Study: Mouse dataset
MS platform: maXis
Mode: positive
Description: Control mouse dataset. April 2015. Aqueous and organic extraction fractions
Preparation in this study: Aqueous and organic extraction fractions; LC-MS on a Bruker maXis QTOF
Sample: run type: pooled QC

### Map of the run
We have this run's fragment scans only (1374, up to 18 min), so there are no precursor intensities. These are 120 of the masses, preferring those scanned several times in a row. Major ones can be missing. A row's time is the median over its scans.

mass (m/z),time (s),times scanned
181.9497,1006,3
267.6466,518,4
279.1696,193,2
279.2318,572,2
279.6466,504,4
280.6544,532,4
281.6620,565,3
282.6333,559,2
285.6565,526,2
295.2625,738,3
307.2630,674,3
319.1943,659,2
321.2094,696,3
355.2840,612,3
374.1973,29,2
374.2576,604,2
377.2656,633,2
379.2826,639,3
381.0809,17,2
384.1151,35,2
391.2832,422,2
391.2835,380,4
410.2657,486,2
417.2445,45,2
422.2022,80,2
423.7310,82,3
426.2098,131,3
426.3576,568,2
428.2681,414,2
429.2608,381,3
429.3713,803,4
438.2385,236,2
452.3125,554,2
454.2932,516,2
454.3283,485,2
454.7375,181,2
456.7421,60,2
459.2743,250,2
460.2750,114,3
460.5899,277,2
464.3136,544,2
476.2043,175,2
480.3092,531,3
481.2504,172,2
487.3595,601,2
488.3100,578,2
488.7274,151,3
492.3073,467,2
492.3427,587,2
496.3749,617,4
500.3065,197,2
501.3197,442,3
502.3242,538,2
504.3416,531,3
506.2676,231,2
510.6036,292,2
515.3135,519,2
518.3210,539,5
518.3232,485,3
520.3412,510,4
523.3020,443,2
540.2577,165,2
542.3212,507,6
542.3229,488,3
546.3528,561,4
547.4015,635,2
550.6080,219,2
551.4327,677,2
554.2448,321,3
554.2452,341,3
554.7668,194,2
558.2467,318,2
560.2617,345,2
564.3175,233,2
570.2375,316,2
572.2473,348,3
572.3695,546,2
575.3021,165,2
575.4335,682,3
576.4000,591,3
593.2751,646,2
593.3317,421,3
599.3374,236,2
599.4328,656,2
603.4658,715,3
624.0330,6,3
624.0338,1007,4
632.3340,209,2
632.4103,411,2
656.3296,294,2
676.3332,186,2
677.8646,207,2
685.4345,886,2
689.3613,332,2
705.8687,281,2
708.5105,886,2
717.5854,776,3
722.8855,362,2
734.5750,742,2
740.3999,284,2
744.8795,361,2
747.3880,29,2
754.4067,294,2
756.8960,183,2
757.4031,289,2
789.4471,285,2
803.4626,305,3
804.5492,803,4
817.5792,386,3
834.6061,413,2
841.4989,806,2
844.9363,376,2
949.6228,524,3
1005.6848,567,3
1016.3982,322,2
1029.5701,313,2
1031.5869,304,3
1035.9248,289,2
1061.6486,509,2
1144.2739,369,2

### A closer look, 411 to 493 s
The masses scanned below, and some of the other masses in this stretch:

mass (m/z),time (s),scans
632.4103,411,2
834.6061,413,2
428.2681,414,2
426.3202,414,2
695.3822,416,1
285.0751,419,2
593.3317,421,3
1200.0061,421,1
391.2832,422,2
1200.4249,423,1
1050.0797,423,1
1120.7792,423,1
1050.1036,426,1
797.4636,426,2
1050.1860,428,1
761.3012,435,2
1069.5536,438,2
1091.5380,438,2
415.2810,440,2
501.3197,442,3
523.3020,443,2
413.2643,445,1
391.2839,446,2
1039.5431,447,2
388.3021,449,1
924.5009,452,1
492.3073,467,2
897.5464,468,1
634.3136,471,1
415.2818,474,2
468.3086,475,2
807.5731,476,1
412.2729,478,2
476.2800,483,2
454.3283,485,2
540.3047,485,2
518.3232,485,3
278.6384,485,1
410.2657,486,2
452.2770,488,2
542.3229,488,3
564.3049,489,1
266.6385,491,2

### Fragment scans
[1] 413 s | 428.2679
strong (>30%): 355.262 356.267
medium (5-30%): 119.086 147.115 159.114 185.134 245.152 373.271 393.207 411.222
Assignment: Small ions: 119.086 C9H11+. No confident formula. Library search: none.

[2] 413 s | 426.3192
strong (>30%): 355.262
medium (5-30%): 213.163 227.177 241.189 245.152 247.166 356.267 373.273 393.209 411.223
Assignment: Ion formula probably C24H44NO5+. This ion alone may not settle the call. Confidence 0.87.
Peaks: 373.273 C24H37O3+ loss of 2 H2O + NH3 | 355.262 C24H35O2+ | 213.163 C16H21+

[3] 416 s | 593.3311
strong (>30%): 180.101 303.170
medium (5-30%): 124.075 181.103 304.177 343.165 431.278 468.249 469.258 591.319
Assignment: Likely formula C33H44N4O6 ([M+H]+, ion C33H45N4O6+). Confidence 0.89.
Peaks: 469.258 C28H37O6+ | 468.249 C26H34N3O5+ | 343.165 C19H23N2O4+ | 304.177 C14H26NO6+ | 303.170 C17H23N2O3+ | 180.101 C10H14NO2+ | 124.075 C7H10NO+
Chance of each structure for C33H44N4O6 [M+H]+: 47% Urobilinogen, CCC1=C(C)C(Cc2[nH]c(Cc3[nH]c(CC4NC(=O)C(C)=C4CC)c(C)c3CCC(=O)O)c(CCC(=O)O)c2C)NC1=O | 5% CCC1=C(C)C(Cc2[nH]c(Cc3[nH]c(CC4NC(=O)C(CC)=C4C)c(C)c3CCC(=O)O)c(CCC(=O)O)c2C)NC1=O | 4% CCC1=C(C)C(Cc2[nH]c(Cc3[nH]c(C=C4NC(=O)C(C)C4CC)c(C)c3CCC(=O)O)c(CCC(=O)O)c2C)NC1=O | 3% C=CC1=C(O)NC(Cc2[nH]c(Cc3[nH]c(C=C4NC(=O)C(C)C4CC)c(C)c3CCC(=O)O)c(CCC(=O)O)c2C)C1C | 41% other

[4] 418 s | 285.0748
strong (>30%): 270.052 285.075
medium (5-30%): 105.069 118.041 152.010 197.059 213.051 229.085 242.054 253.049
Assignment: [M+H]+ of C16H12O5; probably biochanin A, COc1ccc(-c2coc3cc(O)cc(O)c3c2=O)cc1 or a near isomer. Confidence 0.89. Class: Isoflavonoids.
Peaks: 285.075 precursor | 253.049 C15H9O4+ loss of CH4O | 229.085 C14H13O3+ loss of C2O2 | 197.059 C13H9O2+ loss of C3H4O3 | 105.069 C8H9+
Chance of each structure for C16H12O5 [M+H]+: 25% biochanin A, COc1ccc(-c2coc3cc(O)cc(O)c3c2=O)cc1 | 6% 5,7-dihydroxy-3-(3-methoxyphenyl)chromen-4-one, COc1cccc(-c2coc3cc(O)cc(O)c3c2=O)c1 | 69% other

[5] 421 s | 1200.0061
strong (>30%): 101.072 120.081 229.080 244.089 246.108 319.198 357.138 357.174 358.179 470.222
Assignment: Small ions: 120.081 C8H10N+, 101.072 C4H9N2O+. No confident formula. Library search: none.

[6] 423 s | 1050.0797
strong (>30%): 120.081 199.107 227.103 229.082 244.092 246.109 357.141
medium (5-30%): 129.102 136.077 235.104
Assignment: Small ions: 136.077 C8H10NO+, 120.081 C8H10N+. No confident formula. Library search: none.

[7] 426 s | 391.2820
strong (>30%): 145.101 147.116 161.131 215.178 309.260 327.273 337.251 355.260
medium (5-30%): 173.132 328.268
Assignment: Ion formula C24H39O4+; adduct and structure open.

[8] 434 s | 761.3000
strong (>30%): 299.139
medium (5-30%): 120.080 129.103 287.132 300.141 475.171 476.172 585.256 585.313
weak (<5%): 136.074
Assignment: Ion formula probably C39H45N4O12+. Confidence 0.59. Class: Tetrapyrroles and derivatives.
Peaks: 299.139 C17H19N2O3+ | 120.080 C8H10N+
Chance of each structure for C39H44N4O12 [M+H]+: 23% Bilirubin glucuronide, C=CC1=C(C)C(=Cc2[nH]c(Cc3[nH]c(C=C4NC(=O)C(C)=C4C=C)c(C)c3CCC(=O)O)c(CCC(=O)OC3OC(C(=O)O)C(O)C(O)C3O)c2C)NC1=O | 10% mono(glucosyluronic acid)bilirubin, C=CC1=C(C)C(=Cc2[nH]c(Cc3[nH]c(C=C4NC(=O)C(C)=C4C=C)c(C)c3CCC(=O)OC3OC(C(=O)O)C(O)C(O)C3O)c(CCC(=O)O)c2C)NC1=O | 7% C=CC1=C(C)C(=CC2=NC(Cc3[nH]c(C=C4NC(=O)C(C)=C4C=C)c(C)c3CCC(=O)OC3OC(C(=O)O)C(O)C(O)C3O)C(CCC(=O)O)=C2C)NC1=O | 6% C=CC1=C(C)C(=Cc2[nH]c(Cc3[nH]c(C=C4NC(=O)C(C)=C4C=C)c(C)c3CCC(=O)O)c(CCC(=O)OC3C(O)OC(C(=O)O)C(O)C3O)c2C)NC1=O | 4% C=CC1=C(C)C(=Cc2[nH]c(Cc3[nH]c(C=C4NC(=O)C(C)=C4C=C)c(C)c3CCC(=O)OC3C(O)C(O)OC(C(=O)O)C3O)c(CCC(=O)O)c2C)NC1=O | 50% other

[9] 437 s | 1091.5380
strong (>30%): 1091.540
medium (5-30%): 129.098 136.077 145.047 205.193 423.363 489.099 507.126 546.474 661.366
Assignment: [M+Na]+ of C54H84O21; probably Soyasaponin bg, CC1=C(O)C(=O)CC(OC2CC(C)(C)CC3C4=CCC5C6(C)CCC(OC7OC(C(=O)O)C(O)C(O)C7OC7OC(CO)C(O)C(O)C7OC7OC(C)C(O)C(O)C7O)C(C)(CO)C6CCC5(C)C4(C)CCC23C)O1 or a near isomer. A better scan would help confirm this. Confidence 0.76.
Peaks: 1091.540 precursor | 145.047 C4H10NaO4+

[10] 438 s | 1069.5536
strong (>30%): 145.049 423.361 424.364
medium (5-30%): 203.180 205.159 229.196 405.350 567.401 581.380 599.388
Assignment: Appears at about the same time as scan 9, and together they fit one molecule, C54H84O21, as [M+Na]+ there and [M+H]+ here. [M+H]+ of C54H84O21; probably Soyasaponin bg, CC1=C(O)C(=O)CC(OC2CC(C)(C)CC3C4=CCC5C6(C)CCC(OC7OC(C(=O)O)C(O)C(O)C7OC7OC(CO)C(O)C(O)C7OC7OC(C)C(O)C(O)C7O)C(C)(CO)C6CCC5(C)C4(C)CCC23C)O1 or a near isomer. Confidence 0.71.
Peaks: 423.361 C30H47O+ | 405.350 C30H45+ | 229.196 C17H25+ | 205.159 C14H21O+ | 203.180 C15H23+ | 145.049 C6H9O4+

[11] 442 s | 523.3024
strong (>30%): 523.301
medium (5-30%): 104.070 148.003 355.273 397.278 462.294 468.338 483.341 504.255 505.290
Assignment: Ion formula C30H44NaO6+; adduct and structure open. This ion alone may not settle the call.

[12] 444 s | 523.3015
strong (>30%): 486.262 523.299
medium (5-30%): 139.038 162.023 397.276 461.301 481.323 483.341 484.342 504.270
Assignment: Ion formula C30H44NaO6+; adduct and structure open. This ion alone may not settle the call.

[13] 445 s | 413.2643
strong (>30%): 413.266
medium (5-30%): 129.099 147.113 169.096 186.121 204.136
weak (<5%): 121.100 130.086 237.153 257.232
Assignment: Ion formula probably C24H38NaO4+. A better scan would help confirm this.

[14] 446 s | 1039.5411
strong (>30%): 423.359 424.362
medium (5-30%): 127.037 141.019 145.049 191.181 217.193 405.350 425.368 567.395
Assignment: [M+H]+ of C53H82O20; probably 3-Rha(1-2)Ara(1-2)GluA-22-DDMP Soyasaponenol B (NMR), CC1=C(O)C(=O)CC(OC2CC(C)(C)CC3C4=CCC5C6(C)CCC(OC7OC(C(=O)O)C(O)C(O)C7OC7OCC(O)C(O)C7OC7OC(C)C(O)C(O)C7O)C(C)(CO)C6CCC5(C)C4(C)CCC23C)O1 or a near isomer. A better scan would help confirm this. Confidence 0.71.
Peaks: 423.359 C30H47O+ | 405.350 C30H45+ | 217.193 C16H25+ | 191.181 C14H23+ | 145.049 C6H9O4+ | 141.019 C6H5O4+
Chance of each structure for C53H82O20 [M+H]+: 38% 3-Rha(1-2)Ara(1-2)GluA-22-DDMP Soyasaponenol B (NMR), CC1=C(O)C(=O)CC(OC2CC(C)(C)CC3C4=CCC5C6(C)CCC(OC7OC(C(=O)O)C(O)C(O)C7OC7OCC(O)C(O)C7OC7OC(C)C(O)C(O)C7O)C(C)(CO)C6CCC5(C)C4(C)CCC23C)O1 | 62% other

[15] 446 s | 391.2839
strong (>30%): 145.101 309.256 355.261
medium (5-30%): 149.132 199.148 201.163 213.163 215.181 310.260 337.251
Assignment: Level 2: 12-Ketolithocholic acid | C24H38O4 | [M+H]+ | C1(C(C)CCC(=O)O)CCC2C3CCC4CC(O)CCC4(C)C3CC(=O)C12C No standard was run, so an isomer is possible.
Peaks: 355.261 C24H35O2+ loss of 2 H2O | 337.251 C24H33O+ loss of 3 H2O | 309.256 C23H33+ | 215.181 C16H23+ | 213.163 C16H21+ | 201.163 C15H21+ | 199.148 C15H19+ | 149.132 C11H17+ | 145.101 C11H13+

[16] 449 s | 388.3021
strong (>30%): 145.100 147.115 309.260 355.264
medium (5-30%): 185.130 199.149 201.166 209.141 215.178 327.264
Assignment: No confident formula. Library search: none.

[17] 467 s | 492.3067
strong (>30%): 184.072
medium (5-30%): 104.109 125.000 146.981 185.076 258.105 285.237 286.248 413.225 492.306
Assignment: Tentatively the lipid LPC 16:2 (C24H46NO7P, [M+H]+). Confidence 0.61.
Peaks: 492.306 precursor | 184.072 C5H15NO4P+ | 125.000 C2H6O4P+

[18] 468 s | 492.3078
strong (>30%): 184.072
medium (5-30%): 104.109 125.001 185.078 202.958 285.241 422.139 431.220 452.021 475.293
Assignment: Tentatively the lipid LPC 16:2 (C24H46NO7P, [M+H]+). Confidence 0.61.
Peaks: 285.241 C17H33O3+ | 184.072 C5H15NO4P+

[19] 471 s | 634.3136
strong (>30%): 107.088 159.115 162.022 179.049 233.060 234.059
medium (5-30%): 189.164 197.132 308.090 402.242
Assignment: No confident formula. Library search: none.

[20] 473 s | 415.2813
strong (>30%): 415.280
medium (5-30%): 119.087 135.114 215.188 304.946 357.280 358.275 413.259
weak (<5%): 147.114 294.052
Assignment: Ion formula probably C24H40NaO4+.

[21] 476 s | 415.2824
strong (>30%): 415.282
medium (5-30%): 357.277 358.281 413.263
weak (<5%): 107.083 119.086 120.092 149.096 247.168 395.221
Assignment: Ion formula probably C24H40NaO4+. Confidence 0.84. Class: Steroids and steroid derivatives.
Peaks: 415.282 precursor | 149.096 C10H13O+ | 119.086 C9H11+

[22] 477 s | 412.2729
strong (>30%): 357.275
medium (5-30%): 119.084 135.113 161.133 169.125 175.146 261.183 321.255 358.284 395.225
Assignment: Small ions: 161.133 C12H17+. No confident formula. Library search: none.

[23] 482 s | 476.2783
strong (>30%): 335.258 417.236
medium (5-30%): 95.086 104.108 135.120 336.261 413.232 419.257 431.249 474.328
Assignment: Ion formula probably C23H43NO7P+.

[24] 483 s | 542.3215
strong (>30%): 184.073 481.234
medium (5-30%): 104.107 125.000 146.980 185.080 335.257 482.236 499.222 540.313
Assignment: Tentatively the lipid LPC 20:5 (C28H48NO7P, [M+H]+). Confidence 0.66.
Peaks: 335.257 C21H35O3+ | 185.080 C9H13O4+ | 184.073 C5H15NO4P+ | 125.000 C2H6O4P+ | 104.107 C5H14NO+

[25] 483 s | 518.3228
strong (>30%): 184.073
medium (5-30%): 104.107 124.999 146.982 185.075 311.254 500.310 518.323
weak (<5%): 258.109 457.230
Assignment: Likely formula C26H48NO7P ([M+H]+, ion C26H49NO7P+). Confidence 0.85. Class: Glycerophospholipids.
Peaks: 518.323 precursor | 500.310 C26H47NO6P+ loss of H2O | 184.073 C5H15NO4P+ | 124.999 C2H6O4P+ | 104.107 C5H14NO+

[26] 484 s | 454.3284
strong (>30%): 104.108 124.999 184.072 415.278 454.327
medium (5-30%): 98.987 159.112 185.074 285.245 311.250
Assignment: Tentatively the lipid LPC O-14:0 (C22H48NO6P, [M+H]+). Confidence 0.56.
Peaks: 454.327 precursor | 184.072 C5H15NO4P+ | 124.999 C2H6O4P+ | 104.108 C5H14NO+

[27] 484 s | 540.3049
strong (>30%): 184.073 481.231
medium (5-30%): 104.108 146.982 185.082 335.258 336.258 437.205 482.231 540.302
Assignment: Elutes with scan 25, and together they fit one molecule, C26H48NO7P, as [M+H]+ there and [M+Na]+ here. Probably LPC 18:3, C26H48NO7P, as [M+Na]+. Confidence 0.87.
Peaks: 540.302 precursor | 482.231 C22H38NNaO7P+ loss of C4H10 | 481.231 C23H39NaO7P+ loss of C3H9N | 437.205 C21H35NaO6P+ | 185.082 C9H13O4+ | 146.982 C2H5NaO4P+ | 104.108 C5H14NO+

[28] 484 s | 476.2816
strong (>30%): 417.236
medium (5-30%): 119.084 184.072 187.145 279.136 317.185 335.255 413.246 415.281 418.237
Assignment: No confident formula. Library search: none.

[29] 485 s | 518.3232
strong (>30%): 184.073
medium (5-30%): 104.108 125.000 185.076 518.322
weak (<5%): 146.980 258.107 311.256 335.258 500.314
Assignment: Comes out with scan 27, and the two masses fit one molecule, C26H48NO7P, as [M+Na]+ there and [M+H]+ here. So this ion is probably C26H49NO7P+.
Peaks: 518.322 precursor | 184.073 C5H15NO4P+ | 125.000 C2H6O4P+ | 104.108 C5H14NO+

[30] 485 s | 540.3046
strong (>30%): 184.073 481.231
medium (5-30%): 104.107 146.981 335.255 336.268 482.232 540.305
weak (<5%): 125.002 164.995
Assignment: Comes out with scan 25, and together they fit one molecule, C26H48NO7P, as [M+H]+ there and [M+Na]+ here. Probably LPC 18:3, C26H48NO7P, as [M+Na]+. Confidence 0.86.
Peaks: 540.305 precursor | 481.231 C23H39NaO7P+ loss of C3H9N | 146.981 C2H5NaO4P+ | 104.107 C5H14NO+

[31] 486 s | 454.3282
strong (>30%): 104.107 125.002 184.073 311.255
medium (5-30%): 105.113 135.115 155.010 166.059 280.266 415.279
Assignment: Tentatively the lipid LPC O-14:0 (C22H48NO6P, [M+H]+). Confidence 0.59.
Peaks: 184.073 C5H15NO4P+ | 155.010 C3H8O5P+ | 104.107 C5H14NO+

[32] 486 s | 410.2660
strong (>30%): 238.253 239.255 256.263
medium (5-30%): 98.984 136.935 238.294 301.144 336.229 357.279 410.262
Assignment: Ion formula probably C19H41NO6P+. Confidence 0.80.
Peaks: 410.262 precursor | 336.229 C16H35NO4P+ loss of C3H6O2 | 256.263 C16H34NO+ | 238.253 C16H32N+ | 98.984 H4O4P+

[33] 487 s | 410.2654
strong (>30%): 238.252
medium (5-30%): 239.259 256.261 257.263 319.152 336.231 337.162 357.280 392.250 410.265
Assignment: Ion formula probably C19H41NO6P+. Confidence 0.54.
Peaks: 410.265 precursor | 336.231 C16H35NO4P+ loss of C3H6O2 | 238.252 C16H32N+

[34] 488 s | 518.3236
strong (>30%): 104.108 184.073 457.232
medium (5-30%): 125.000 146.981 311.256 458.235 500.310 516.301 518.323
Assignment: Comes out with scan 27, and together they fit one molecule, C26H48NO7P, as [M+Na]+ there and [M+H]+ here. Probably LPC 18:3, C26H48NO7P, as [M+H]+. Confidence 0.73.
Peaks: 518.323 precursor | 500.310 C26H47NO6P+ loss of H2O | 311.256 C19H35O3+ | 184.073 C5H15NO4P+ | 125.000 C2H6O4P+ | 104.108 C5H14NO+

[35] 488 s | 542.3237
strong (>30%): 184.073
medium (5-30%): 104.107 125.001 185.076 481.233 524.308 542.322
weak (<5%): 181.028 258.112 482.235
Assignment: Probably LPC 20:5, C28H48NO7P, as [M+H]+. Confidence 0.81.
Peaks: 542.322 precursor | 184.073 C5H15NO4P+ | 125.001 C2H6O4P+ | 104.107 C5H14NO+

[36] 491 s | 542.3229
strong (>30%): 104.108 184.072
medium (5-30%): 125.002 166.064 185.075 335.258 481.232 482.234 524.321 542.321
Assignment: Tentatively the lipid LPC 20:5 (C28H48NO7P, [M+H]+). Confidence 0.65.
Peaks: 542.321 precursor | 335.258 C21H35O3+ | 184.072 C5H15NO4P+ | 166.064 C5H13NO3P+ | 104.108 C5H14NO+

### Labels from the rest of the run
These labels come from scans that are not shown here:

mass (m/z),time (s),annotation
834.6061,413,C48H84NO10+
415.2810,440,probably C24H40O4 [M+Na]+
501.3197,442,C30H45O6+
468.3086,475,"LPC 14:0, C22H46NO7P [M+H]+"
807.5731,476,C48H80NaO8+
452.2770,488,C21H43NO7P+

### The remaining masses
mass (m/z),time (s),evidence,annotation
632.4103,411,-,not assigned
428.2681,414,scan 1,not assigned
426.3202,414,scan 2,tentatively C24H44NO5+
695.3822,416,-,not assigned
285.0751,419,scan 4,"likely biochanin A or an isomer, C16H12O5 [M+H]+"
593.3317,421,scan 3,probably C33H44N4O6 [M+H]+
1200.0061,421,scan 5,not assigned
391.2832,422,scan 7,probably C24H39O4+
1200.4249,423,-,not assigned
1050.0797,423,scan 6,not assigned
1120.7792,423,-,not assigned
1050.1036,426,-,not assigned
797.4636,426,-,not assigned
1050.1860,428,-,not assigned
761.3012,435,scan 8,tentatively C39H45N4O12+
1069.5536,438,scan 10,"likely Soyasaponin bg or an isomer, C54H84O21 [M+H]+"
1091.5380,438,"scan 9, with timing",probably [M+Na]+ of the molecule that gives 1069.5536 (likely Soyasaponin bg or an isomer)
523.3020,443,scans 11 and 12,probably C30H44NaO6+
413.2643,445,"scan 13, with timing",probably [M+Na]+ of the molecule that gives 391.2839 (putatively 12-Ketolithocholic acid)
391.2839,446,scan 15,"putatively 12-Ketolithocholic acid, C24H38O4 [M+H]+"
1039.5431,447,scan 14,"likely 3-Rha(1-2)Ara(1-2)GluA-22-DDMP Soyasaponenol B (NMR) or an isomer, C53H82O20 [M+H]+"
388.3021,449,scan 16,not assigned
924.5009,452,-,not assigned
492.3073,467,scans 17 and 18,"tentatively LPC 16:2, C24H46NO7P [M+H]+"
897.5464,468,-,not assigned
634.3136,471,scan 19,not assigned
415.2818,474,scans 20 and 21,tentatively C24H40NaO4+
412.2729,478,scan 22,not assigned
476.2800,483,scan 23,tentatively C23H43NO7P+
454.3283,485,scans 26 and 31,"tentatively LPC O-14:0, C22H48NO6P [M+H]+"
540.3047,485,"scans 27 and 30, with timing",probably [M+Na]+ of the molecule that gives 518.3232 (likely LPC 18:3)
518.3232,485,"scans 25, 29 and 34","likely LPC 18:3, C26H48NO7P [M+H]+"
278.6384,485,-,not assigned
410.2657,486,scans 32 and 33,tentatively C19H41NO6P+
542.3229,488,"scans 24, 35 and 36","likely LPC 20:5, C28H48NO7P [M+H]+"
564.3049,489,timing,probably [M+Na]+ of the molecule that gives 542.3229 (likely LPC 20:5)
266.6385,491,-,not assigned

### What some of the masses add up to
- At 438 s, 2 masses probably come from one molecule, likely Soyasaponin bg or an isomer (C54H84O21): 1069.5536 [M+H]+ and 1091.5380 [M+Na]+.
- At 446 s, 2 masses probably come from one molecule, putatively 12-Ketolithocholic acid (C24H38O4): 391.2839 [M+H]+ and 413.2643 [M+Na]+.
- At 485 s, 2 masses probably come from one molecule, likely LPC 18:3 (C26H48NO7P): 518.3232 [M+H]+ and 540.3047 [M+Na]+.
- At 488 s, 2 masses probably come from one molecule, likely LPC 20:5 (C28H48NO7P): 542.3229 [M+H]+ and 564.3049 [M+Na]+.